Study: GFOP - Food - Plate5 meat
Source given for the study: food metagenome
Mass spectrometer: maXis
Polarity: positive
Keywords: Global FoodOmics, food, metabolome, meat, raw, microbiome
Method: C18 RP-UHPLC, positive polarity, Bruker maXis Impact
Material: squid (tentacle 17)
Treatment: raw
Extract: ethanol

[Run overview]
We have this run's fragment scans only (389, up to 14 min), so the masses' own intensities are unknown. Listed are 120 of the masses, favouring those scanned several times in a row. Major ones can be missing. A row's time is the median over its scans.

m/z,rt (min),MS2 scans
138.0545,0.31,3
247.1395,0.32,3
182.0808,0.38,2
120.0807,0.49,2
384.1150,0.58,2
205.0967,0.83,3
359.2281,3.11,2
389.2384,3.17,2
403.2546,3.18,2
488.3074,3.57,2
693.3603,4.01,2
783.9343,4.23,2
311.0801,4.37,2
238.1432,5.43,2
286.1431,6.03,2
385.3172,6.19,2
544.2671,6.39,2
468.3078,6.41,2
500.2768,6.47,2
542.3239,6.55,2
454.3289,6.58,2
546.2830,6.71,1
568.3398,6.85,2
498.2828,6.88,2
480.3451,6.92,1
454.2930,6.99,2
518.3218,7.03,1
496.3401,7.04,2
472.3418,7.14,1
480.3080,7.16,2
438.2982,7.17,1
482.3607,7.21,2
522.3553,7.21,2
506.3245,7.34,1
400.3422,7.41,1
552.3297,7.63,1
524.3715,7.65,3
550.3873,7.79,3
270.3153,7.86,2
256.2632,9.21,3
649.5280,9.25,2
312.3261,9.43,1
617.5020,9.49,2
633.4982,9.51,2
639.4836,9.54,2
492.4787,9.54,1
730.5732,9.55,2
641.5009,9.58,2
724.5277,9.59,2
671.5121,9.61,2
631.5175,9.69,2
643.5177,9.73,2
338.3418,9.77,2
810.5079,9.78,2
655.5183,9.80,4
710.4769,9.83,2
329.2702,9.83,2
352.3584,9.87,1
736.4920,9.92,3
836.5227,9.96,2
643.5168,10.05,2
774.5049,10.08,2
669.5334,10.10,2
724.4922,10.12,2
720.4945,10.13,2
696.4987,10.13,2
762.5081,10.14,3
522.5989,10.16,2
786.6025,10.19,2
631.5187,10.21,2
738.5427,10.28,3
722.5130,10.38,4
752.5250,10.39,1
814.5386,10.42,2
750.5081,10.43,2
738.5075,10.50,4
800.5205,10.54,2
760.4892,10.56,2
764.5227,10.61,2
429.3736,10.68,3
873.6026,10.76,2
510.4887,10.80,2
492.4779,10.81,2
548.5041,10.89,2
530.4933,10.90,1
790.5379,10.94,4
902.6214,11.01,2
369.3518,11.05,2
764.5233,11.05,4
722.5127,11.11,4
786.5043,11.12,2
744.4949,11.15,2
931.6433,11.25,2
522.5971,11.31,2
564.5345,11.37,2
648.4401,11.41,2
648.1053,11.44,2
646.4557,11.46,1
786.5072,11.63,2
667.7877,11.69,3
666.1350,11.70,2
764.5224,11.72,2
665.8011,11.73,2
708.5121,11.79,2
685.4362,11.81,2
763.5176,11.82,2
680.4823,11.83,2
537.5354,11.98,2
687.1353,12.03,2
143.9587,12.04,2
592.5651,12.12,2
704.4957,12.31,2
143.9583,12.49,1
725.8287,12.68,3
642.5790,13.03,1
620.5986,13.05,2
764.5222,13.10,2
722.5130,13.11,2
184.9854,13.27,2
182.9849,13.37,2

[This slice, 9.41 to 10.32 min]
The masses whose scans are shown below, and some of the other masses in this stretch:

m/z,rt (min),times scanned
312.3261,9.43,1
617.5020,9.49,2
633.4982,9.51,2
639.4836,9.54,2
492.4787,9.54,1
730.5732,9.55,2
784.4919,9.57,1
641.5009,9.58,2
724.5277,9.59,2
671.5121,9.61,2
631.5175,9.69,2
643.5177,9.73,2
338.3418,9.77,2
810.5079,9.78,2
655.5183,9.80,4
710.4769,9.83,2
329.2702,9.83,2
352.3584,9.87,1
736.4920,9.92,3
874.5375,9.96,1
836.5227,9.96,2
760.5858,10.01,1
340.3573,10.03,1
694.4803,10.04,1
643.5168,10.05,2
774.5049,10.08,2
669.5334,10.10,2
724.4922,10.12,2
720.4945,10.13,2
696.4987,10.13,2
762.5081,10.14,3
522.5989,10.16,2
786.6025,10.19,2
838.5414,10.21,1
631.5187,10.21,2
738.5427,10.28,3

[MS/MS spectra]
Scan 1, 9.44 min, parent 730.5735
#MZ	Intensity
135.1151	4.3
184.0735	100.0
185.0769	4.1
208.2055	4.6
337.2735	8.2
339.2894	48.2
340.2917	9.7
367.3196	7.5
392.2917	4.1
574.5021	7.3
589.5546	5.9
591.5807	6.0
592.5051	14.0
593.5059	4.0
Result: The ion is C41H81NO7P+. Estimated probability 1.00.
Peaks:
  m/z 184.0735 C5H15NO4P+
  m/z 208.2055 C14H26N+
  m/z 337.2735 C21H37O3+
  m/z 339.2894 C21H39O3+
  m/z 367.3196 C23H43O3+
  m/z 392.2917 C20H43NO4P+
  m/z 589.5546 C39H73O3+ (C2H8NO4P lost)
  m/z 592.5051 C33H71NO5P+ (C8H10O2 lost)

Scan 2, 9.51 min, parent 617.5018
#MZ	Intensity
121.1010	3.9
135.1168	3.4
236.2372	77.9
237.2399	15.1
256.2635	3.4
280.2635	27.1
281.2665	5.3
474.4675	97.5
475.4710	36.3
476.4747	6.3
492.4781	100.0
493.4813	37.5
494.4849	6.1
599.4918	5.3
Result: C34H70N2O5P+; most likely C34H69N2O5P as [M+H]+. No structure assigned. Estimated probability 0.96.
Peaks:
  m/z 236.2372 C16H30N+
  m/z 280.2635 C18H34NO+
  m/z 474.4675 C32H60NO+
  m/z 492.4781 C32H62NO2+ (C2H8NO3P lost)
  m/z 599.4918 C34H68N2O4P+ (H2O lost)
Chance of each structure for C34H69N2O5P [M+H]+:
  CCCCCCCCCCCC=CC(O)C(COP(=O)(O)CCN)NC(=O)CCCCCCCCCCCCCCC (in silico): 22%
  other: 78%

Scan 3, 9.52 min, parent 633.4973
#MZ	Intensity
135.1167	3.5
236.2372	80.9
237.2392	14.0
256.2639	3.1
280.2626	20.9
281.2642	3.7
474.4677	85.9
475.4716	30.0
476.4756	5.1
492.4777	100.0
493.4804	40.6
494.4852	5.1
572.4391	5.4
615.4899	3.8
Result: Probably PE-Cer 32:1;O2, C34H69N2O6P, as [M+H]+. Estimated probability 0.74.
Peaks:
  m/z 236.2372 C16H30N+
  m/z 280.2626 C18H34NO+
  m/z 474.4677 C32H60NO+
  m/z 492.4777 C32H62NO2+ (C2H8NO4P lost)

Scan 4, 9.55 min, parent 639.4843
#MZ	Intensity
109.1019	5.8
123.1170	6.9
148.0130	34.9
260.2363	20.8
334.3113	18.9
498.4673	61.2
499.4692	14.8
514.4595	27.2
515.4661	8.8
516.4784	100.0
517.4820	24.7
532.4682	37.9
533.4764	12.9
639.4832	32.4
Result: Comes out with scan 2, and the two masses fit one molecule, C34H69N2O5P, as [M+H]+ there and [M+Na]+ here. The ion is then C34H69N2NaO5P+.
Peaks:
  m/z 109.1019 C8H13+
  m/z 123.1170 C9H15+
  m/z 148.0130 C2H8NNaO3P+
  m/z 260.2363 C18H30N+
  m/z 334.3113 C22H40NO+
  m/z 514.4595 C32H61NNaO2+ (C2H8NO3P lost)
  m/z 639.4832 C34H69N2NaO5P+ precursor

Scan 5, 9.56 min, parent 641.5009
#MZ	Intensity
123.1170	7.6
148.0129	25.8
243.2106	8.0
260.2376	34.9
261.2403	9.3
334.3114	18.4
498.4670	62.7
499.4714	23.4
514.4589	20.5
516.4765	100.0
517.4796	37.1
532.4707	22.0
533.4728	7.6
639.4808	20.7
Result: By mass alone: 123.1170 C9H15+. Formula: undetermined. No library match.

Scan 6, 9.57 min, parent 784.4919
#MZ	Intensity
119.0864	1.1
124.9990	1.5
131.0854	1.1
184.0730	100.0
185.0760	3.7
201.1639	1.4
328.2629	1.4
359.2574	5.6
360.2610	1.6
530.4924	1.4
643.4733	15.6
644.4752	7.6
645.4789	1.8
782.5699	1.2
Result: Best ion formula, uncertain: C45H71NO8P+. Estimated probability 0.85.
Peaks:
  m/z 184.0730 C5H15NO4P+
  m/z 359.2574 C23H35O3+
  m/z 643.4733 C43H63O4+ (C2H8NO4P lost)

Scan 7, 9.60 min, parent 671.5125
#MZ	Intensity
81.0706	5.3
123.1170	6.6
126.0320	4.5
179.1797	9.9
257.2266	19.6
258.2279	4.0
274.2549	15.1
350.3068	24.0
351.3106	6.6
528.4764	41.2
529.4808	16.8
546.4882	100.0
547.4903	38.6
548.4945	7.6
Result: By mass alone: 123.1170 C9H15+, 81.0706 C6H9+. Formula: undetermined. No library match.

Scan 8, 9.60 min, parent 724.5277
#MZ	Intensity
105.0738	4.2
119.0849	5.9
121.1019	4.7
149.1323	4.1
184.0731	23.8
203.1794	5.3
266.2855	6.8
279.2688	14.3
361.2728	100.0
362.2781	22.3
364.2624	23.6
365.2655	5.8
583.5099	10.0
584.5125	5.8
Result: The ion is C41H75NO7P+. Estimated probability 1.00.
Peaks:
  m/z 119.0849 C9H11+
  m/z 121.1019 C9H13+
  m/z 149.1323 C11H17+
  m/z 184.0731 C5H15NO4P+
  m/z 203.1794 C15H23+
  m/z 266.2855 C18H36N+
  m/z 279.2688 C19H35O+
  m/z 361.2728 C23H37O3+
  m/z 583.5099 C39H67O3+ (C2H8NO4P lost)

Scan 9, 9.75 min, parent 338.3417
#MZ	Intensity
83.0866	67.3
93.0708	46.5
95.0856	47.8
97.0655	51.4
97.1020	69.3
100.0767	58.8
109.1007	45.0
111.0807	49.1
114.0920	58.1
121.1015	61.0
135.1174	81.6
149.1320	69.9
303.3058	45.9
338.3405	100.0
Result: Losses from the precursor: H2O + NH3 to 303.3058. By mass alone: 135.1174 C10H15+, 121.1015 C9H13+, 114.0920 C6H12NO+, 111.0807 C7H11O+, 109.1007 C8H13+, 97.0655 C6H9O+, 95.0856 C7H11+. Formula: undetermined. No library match.

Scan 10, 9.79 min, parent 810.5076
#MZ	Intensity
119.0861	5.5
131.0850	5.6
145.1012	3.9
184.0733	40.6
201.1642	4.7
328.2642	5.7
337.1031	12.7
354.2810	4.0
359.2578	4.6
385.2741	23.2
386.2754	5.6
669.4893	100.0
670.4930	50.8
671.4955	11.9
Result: The ion is C47H73NO8P+. Estimated probability 0.97.
Peaks:
  m/z 119.0861 C9H11+
  m/z 131.0850 C10H11+
  m/z 184.0733 C5H15NO4P+
  m/z 201.1642 C15H21+
  m/z 328.2642 C22H34NO+
  m/z 359.2578 C23H35O3+
  m/z 385.2741 C25H37O3+
  m/z 669.4893 C45H65O4+ (C2H8NO4P lost)

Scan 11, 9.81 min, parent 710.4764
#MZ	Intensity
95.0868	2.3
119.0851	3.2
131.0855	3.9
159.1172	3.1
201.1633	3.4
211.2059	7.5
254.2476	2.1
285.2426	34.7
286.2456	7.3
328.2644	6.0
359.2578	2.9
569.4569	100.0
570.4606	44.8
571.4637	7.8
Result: [M+H]+ of PE 34:5, C39H68NO8P (rule-based lipid annotation).
Peaks:
  m/z 211.2059 C14H27O+
  m/z 285.2426 C17H33O3+
  m/z 328.2644 C22H34NO+
  m/z 569.4569 C37H61O4+ (C2H8NO4P lost)

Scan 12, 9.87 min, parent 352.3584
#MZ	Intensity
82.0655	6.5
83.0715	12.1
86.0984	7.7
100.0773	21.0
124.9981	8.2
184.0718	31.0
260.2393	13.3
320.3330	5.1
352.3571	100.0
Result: Losses from the precursor: CH4O to 320.3330. By mass alone: 82.0655 C5H8N+. Formula: undetermined. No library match.

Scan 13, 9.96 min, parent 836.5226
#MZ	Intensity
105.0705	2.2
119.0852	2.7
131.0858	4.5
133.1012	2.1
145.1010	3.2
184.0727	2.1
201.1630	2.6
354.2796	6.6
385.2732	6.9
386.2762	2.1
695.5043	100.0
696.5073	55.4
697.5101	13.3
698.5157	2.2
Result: Level 3: PE 44:12 | C49H74NO8P | [M+H]+. Sum composition; the individual chains are not resolved.
Peaks:
  m/z 131.0858 C10H11+
  m/z 354.2796 C24H36NO+
  m/z 695.5043 C47H67O4+ (C2H8NO4P lost)

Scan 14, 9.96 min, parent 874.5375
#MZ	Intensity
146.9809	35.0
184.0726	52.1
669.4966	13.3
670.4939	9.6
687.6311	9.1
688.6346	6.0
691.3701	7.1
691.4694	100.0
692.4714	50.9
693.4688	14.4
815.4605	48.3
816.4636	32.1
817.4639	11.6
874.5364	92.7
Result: [M+Na]+ of PC 42:11, C50H78NO8P. Estimated probability 0.96.
Peaks:
  m/z 146.9809 C2H5NaO4P+
  m/z 669.4966 C40H71NaO4P+
  m/z 815.4605 C47H69NaO8P+ (C3H9N lost)
  m/z 874.5364 C50H78NNaO8P+ precursor

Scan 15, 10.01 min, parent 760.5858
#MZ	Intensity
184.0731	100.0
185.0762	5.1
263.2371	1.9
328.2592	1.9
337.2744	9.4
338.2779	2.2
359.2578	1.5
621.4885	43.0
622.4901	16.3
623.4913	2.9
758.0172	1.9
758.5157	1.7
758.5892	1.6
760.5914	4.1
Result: [M+H]+ of PC 34:1, C42H82NO8P (rule-based lipid annotation).
Peaks:
  m/z 184.0731 C5H15NO4P+
  m/z 337.2744 C21H37O3+

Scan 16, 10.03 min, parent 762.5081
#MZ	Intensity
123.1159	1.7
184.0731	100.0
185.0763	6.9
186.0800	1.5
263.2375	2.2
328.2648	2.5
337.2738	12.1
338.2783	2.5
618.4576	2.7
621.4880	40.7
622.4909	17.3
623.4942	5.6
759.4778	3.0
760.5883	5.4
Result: The ion is C43H73NO8P+. Estimated probability 0.98. Class: Glycerophospholipids.
Peaks:
  m/z 184.0731 C5H15NO4P+
  m/z 337.2738 C21H37O3+
  m/z 621.4880 C41H65O4+ (C2H8NO4P lost)

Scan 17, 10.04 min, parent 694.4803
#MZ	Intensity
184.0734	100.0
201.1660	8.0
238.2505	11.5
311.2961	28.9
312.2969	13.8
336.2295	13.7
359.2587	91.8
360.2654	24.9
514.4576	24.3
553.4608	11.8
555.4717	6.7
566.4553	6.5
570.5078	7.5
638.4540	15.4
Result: The ion is C39H69NO7P+. Estimated probability 1.00.
Peaks:
  m/z 184.0734 C5H15NO4P+
  m/z 336.2295 C16H35NO4P+
  m/z 359.2587 C23H35O3+
  m/z 360.2654 C19H39NO3P+
  m/z 553.4608 C37H61O3+ (C2H8NO4P lost)
  m/z 638.4540 C36H65NO6P+ (C3H4O lost)

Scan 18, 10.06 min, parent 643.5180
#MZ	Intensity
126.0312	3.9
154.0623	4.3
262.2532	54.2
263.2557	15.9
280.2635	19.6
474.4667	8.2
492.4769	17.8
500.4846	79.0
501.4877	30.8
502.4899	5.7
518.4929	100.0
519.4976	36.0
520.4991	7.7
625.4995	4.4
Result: C36H72N2O5P+; most likely C36H71N2O5P as [M+H]+. No structure assigned. Estimated probability 0.91.
Peaks:
  m/z 154.0623 C4H13NO3P+
  m/z 262.2532 C18H32N+
  m/z 280.2635 C18H34NO+
  m/z 474.4667 C32H60NO+ (C4H12NO4P lost)
  m/z 492.4769 C32H62NO2+ (C4H10NO3P lost)
  m/z 500.4846 C34H62NO+
  m/z 518.4929 C34H64NO2+ (C2H8NO3P lost)
Chance of each structure for C36H71N2O5P [M+H]+:
  CCCCCCCCCC=CCCC=CC(O)C(COP(=O)(O)CCN)NC(=O)CCCCCCCCCCCCCCC: 44%
  other: 56%

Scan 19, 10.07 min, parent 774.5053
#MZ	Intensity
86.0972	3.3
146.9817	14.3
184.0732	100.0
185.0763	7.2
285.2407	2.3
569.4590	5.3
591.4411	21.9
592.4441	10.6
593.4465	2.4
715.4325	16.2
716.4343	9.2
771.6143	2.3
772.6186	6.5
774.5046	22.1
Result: The ion is C42H74NNaO8P+. Estimated probability 0.98.
Peaks:
  m/z 146.9817 C2H5NaO4P+
  m/z 715.4325 C39H65NaO8P+ (C3H9N lost)
  m/z 774.5046 C42H74NNaO8P+ precursor

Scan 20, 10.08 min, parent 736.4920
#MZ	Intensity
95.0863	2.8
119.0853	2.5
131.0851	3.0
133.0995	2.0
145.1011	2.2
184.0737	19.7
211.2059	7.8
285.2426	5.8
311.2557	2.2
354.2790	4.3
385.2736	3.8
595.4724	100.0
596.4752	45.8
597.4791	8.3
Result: The ion is C41H71NO8P+. Estimated probability 0.99.
Peaks:
  m/z 184.0737 C5H15NO4P+
  m/z 211.2059 C14H27O+
  m/z 285.2426 C17H33O3+
  m/z 354.2790 C24H36NO+
  m/z 595.4724 C39H63O4+ (C2H8NO4P lost)

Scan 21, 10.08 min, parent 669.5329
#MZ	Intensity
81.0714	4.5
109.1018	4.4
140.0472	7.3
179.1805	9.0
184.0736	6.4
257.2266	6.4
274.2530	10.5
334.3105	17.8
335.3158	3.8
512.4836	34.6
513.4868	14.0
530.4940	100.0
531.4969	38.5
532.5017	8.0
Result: Ranked ion formulas (unconfirmed): C38H74N2O5P+, score 0.44. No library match.

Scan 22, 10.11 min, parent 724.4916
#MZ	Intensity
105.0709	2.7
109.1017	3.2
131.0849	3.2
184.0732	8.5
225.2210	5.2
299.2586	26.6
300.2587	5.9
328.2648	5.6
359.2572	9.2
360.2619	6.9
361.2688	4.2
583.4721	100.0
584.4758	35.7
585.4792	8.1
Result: The ion is C40H71NO8P+. Estimated probability 0.99. Class: Glycerophospholipids.
Peaks:
  m/z 184.0732 C5H15NO4P+
  m/z 225.2210 C15H29O+
  m/z 299.2586 C18H35O3+
  m/z 328.2648 C22H34NO+
  m/z 359.2572 C23H35O3+
  m/z 583.4721 C38H63O4+ (C2H8NO4P lost)

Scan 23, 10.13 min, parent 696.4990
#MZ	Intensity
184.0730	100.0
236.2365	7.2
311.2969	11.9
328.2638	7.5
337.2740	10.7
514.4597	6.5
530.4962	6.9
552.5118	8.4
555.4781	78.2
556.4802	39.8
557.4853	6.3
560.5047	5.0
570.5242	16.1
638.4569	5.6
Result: The ion is C39H71NO7P+. Estimated probability 0.97.
Peaks:
  m/z 184.0730 C5H15NO4P+
  m/z 236.2365 C16H30N+
  m/z 328.2638 C22H34NO+
  m/z 337.2740 C21H37O3+
  m/z 555.4781 C37H63O3+ (C2H8NO4P lost)
  m/z 560.5047 C36H66NO3+ (C3H5O4P lost)
  m/z 570.5242 C38H68NO2+ (CH3O5P lost)
  m/z 638.4569 C36H65NO6P+ (C3H6O lost)

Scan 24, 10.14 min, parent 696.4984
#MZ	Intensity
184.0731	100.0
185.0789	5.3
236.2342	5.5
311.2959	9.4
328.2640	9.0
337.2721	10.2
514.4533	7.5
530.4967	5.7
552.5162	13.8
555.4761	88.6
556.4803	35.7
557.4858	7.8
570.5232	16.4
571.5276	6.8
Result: The ion is C39H71NO7P+. Estimated probability 0.97. Class: Glycerophospholipids.
Peaks:
  m/z 184.0731 C5H15NO4P+
  m/z 311.2959 C20H39O2+
  m/z 328.2640 C22H34NO+
  m/z 552.5162 C38H66NO+ (CH5O6P lost)
  m/z 555.4761 C37H63O3+ (C2H8NO4P lost)
  m/z 570.5232 C38H68NO2+ (CH3O5P lost)

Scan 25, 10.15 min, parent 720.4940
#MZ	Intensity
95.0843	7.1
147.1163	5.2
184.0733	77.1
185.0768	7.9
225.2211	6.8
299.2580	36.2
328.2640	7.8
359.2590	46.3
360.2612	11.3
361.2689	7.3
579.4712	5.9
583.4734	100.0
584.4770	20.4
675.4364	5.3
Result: Level 4: C41H71NO7P+.
Peaks:
  m/z 147.1163 C11H15+
  m/z 184.0733 C5H15NO4P+
  m/z 225.2211 C15H29O+
  m/z 299.2580 C18H35O3+
  m/z 328.2640 C22H34NO+
  m/z 359.2590 C23H35O3+
  m/z 583.4734 C38H63O4+ (C3H8NO3P lost)
  m/z 675.4364 C39H64O7P+ (C2H7N lost)

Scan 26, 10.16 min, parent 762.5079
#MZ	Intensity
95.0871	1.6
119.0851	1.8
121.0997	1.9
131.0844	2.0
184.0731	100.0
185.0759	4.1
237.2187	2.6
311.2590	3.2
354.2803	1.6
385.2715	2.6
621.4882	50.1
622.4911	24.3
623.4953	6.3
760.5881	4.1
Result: The ion is C43H73NO8P+. Estimated probability 0.98. Class: Glycerophospholipids.
Peaks:
  m/z 184.0731 C5H15NO4P+
  m/z 621.4882 C41H65O4+ (C2H8NO4P lost)

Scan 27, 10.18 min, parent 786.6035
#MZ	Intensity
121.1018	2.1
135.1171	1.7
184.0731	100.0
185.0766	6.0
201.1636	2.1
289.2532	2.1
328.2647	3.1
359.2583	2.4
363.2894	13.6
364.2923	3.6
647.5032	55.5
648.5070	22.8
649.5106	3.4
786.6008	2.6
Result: [M+H]+ of PC 36:2, C44H84NO8P (rule-based lipid annotation).
Peaks:
  m/z 184.0731 C5H15NO4P+
  m/z 363.2894 C23H39O3+
  m/z 647.5032 C36H72O7P+ (C8H13NO lost)
  m/z 786.6008 C44H85NO8P+ precursor

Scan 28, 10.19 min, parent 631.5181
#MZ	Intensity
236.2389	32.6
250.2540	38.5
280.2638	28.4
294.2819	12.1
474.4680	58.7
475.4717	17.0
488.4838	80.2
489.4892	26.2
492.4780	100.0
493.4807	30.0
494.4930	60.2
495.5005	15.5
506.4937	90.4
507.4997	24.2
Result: Ranked ion formulas (unconfirmed): C42H67N2O2+, score 0.44. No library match.

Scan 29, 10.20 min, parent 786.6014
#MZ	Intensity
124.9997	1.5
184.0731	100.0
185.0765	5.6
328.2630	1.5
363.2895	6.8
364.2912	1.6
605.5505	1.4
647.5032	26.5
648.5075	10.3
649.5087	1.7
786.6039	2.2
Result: Fragments are those of a phosphatidylcholine. Mass fits PC 36:2, C44H84NO8P, as [M+H]+.
Peaks:
  m/z 184.0731 C5H15NO4P+
  m/z 363.2895 C23H39O3+
  m/z 647.5032 C36H72O7P+ (C8H13NO lost)
  m/z 786.6039 C44H85NO8P+ precursor

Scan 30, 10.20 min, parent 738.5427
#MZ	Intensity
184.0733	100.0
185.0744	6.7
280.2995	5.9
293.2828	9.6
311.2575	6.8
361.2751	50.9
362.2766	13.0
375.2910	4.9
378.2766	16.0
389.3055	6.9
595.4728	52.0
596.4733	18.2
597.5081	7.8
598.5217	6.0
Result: [M+H]+ of PC O-34:5, C42H76NO7P (rule-based lipid annotation).
Peaks:
  m/z 184.0733 C5H15NO4P+
  m/z 280.2995 C19H38N+
  m/z 293.2828 C20H37O+
  m/z 311.2575 C19H35O3+
  m/z 361.2751 C23H37O3+
  m/z 375.2910 C24H39O3+
  m/z 378.2766 C19H41NO4P+
  m/z 389.3055 C25H41O3+
  m/z 595.4728 C39H63O4+
  m/z 598.5217 C39H68NO3+ (C3H9O4P lost)

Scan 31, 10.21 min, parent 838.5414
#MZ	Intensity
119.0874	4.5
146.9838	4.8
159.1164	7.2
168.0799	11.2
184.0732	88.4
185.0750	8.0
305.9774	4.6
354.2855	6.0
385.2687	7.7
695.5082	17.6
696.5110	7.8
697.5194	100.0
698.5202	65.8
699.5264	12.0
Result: Best ion formula, uncertain: C49H77NO8P+. Estimated probability 0.57.
Peaks:
  m/z 146.9838 C4H4O4P+
  m/z 159.1164 C12H15+
  m/z 168.0799 C12H10N+
  m/z 184.0732 C5H15NO4P+
  m/z 697.5194 C47H69O4+ (C2H8NO4P lost)

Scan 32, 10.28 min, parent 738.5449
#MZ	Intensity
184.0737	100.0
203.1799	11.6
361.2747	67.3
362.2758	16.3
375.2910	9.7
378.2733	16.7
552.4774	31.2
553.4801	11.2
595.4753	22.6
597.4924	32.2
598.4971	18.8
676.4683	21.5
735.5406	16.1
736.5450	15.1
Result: Probably PC O-34:5, C42H76NO7P, as [M+H]+. Estimated probability 0.76.
Peaks:
  m/z 184.0737 C5H15NO4P+
  m/z 203.1799 C15H23+
  m/z 361.2747 C23H37O3+
  m/z 375.2910 C24H39O3+
  m/z 598.4971 C35H69NO4P+ (C7H8O3 lost)
  m/z 676.4683 C39H67NO6P+

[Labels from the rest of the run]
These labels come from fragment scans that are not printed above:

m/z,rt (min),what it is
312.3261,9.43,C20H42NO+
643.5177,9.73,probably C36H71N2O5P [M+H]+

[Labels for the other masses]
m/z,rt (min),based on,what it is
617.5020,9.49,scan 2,probably C34H69N2O5P [M+H]+
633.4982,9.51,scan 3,"likely PE-Cer 32:1;O2, C34H69N2O6P [M+H]+"
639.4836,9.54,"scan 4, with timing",probably [M+Na]+ of the molecule that gives 617.5020 (C34H69N2O5P)
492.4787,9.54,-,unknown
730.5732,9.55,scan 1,C41H81NO7P+
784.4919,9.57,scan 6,tentatively C45H71NO8P+
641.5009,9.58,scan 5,unknown
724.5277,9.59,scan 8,C41H75NO7P+
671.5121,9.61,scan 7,unknown
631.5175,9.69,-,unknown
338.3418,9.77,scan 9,unknown
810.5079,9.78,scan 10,C47H73NO8P+
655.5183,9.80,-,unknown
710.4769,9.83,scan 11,"PE 34:5, C39H68NO8P [M+H]+"
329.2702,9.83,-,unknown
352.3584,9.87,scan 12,unknown
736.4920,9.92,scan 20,C41H71NO8P+
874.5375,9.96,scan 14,"PC 42:11, C50H78NO8P [M+Na]+"
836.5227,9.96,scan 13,"PE 44:12, C49H74NO8P [M+H]+"
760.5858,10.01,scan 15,"PC 34:1, C42H82NO8P [M+H]+"
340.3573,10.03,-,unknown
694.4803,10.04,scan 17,C39H69NO7P+
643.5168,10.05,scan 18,probably C36H71N2O5P [M+H]+
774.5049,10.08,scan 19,C42H74NNaO8P+
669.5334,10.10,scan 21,unknown
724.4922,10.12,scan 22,C40H71NO8P+
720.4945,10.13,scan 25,C41H71NO7P+
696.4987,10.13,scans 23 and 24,C39H71NO7P+
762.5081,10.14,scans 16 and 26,C43H73NO8P+
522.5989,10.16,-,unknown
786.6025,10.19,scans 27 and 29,"PC 36:2, C44H84NO8P [M+H]+"
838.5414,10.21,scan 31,tentatively C49H77NO8P+
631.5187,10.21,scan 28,unknown
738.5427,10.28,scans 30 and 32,"PC O-34:5, C42H76NO7P [M+H]+"

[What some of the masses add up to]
- At 9.49 min, 2 masses probably come from one molecule, C34H69N2O5P: 617.5020 [M+H]+ and 639.4836 [M+Na]+.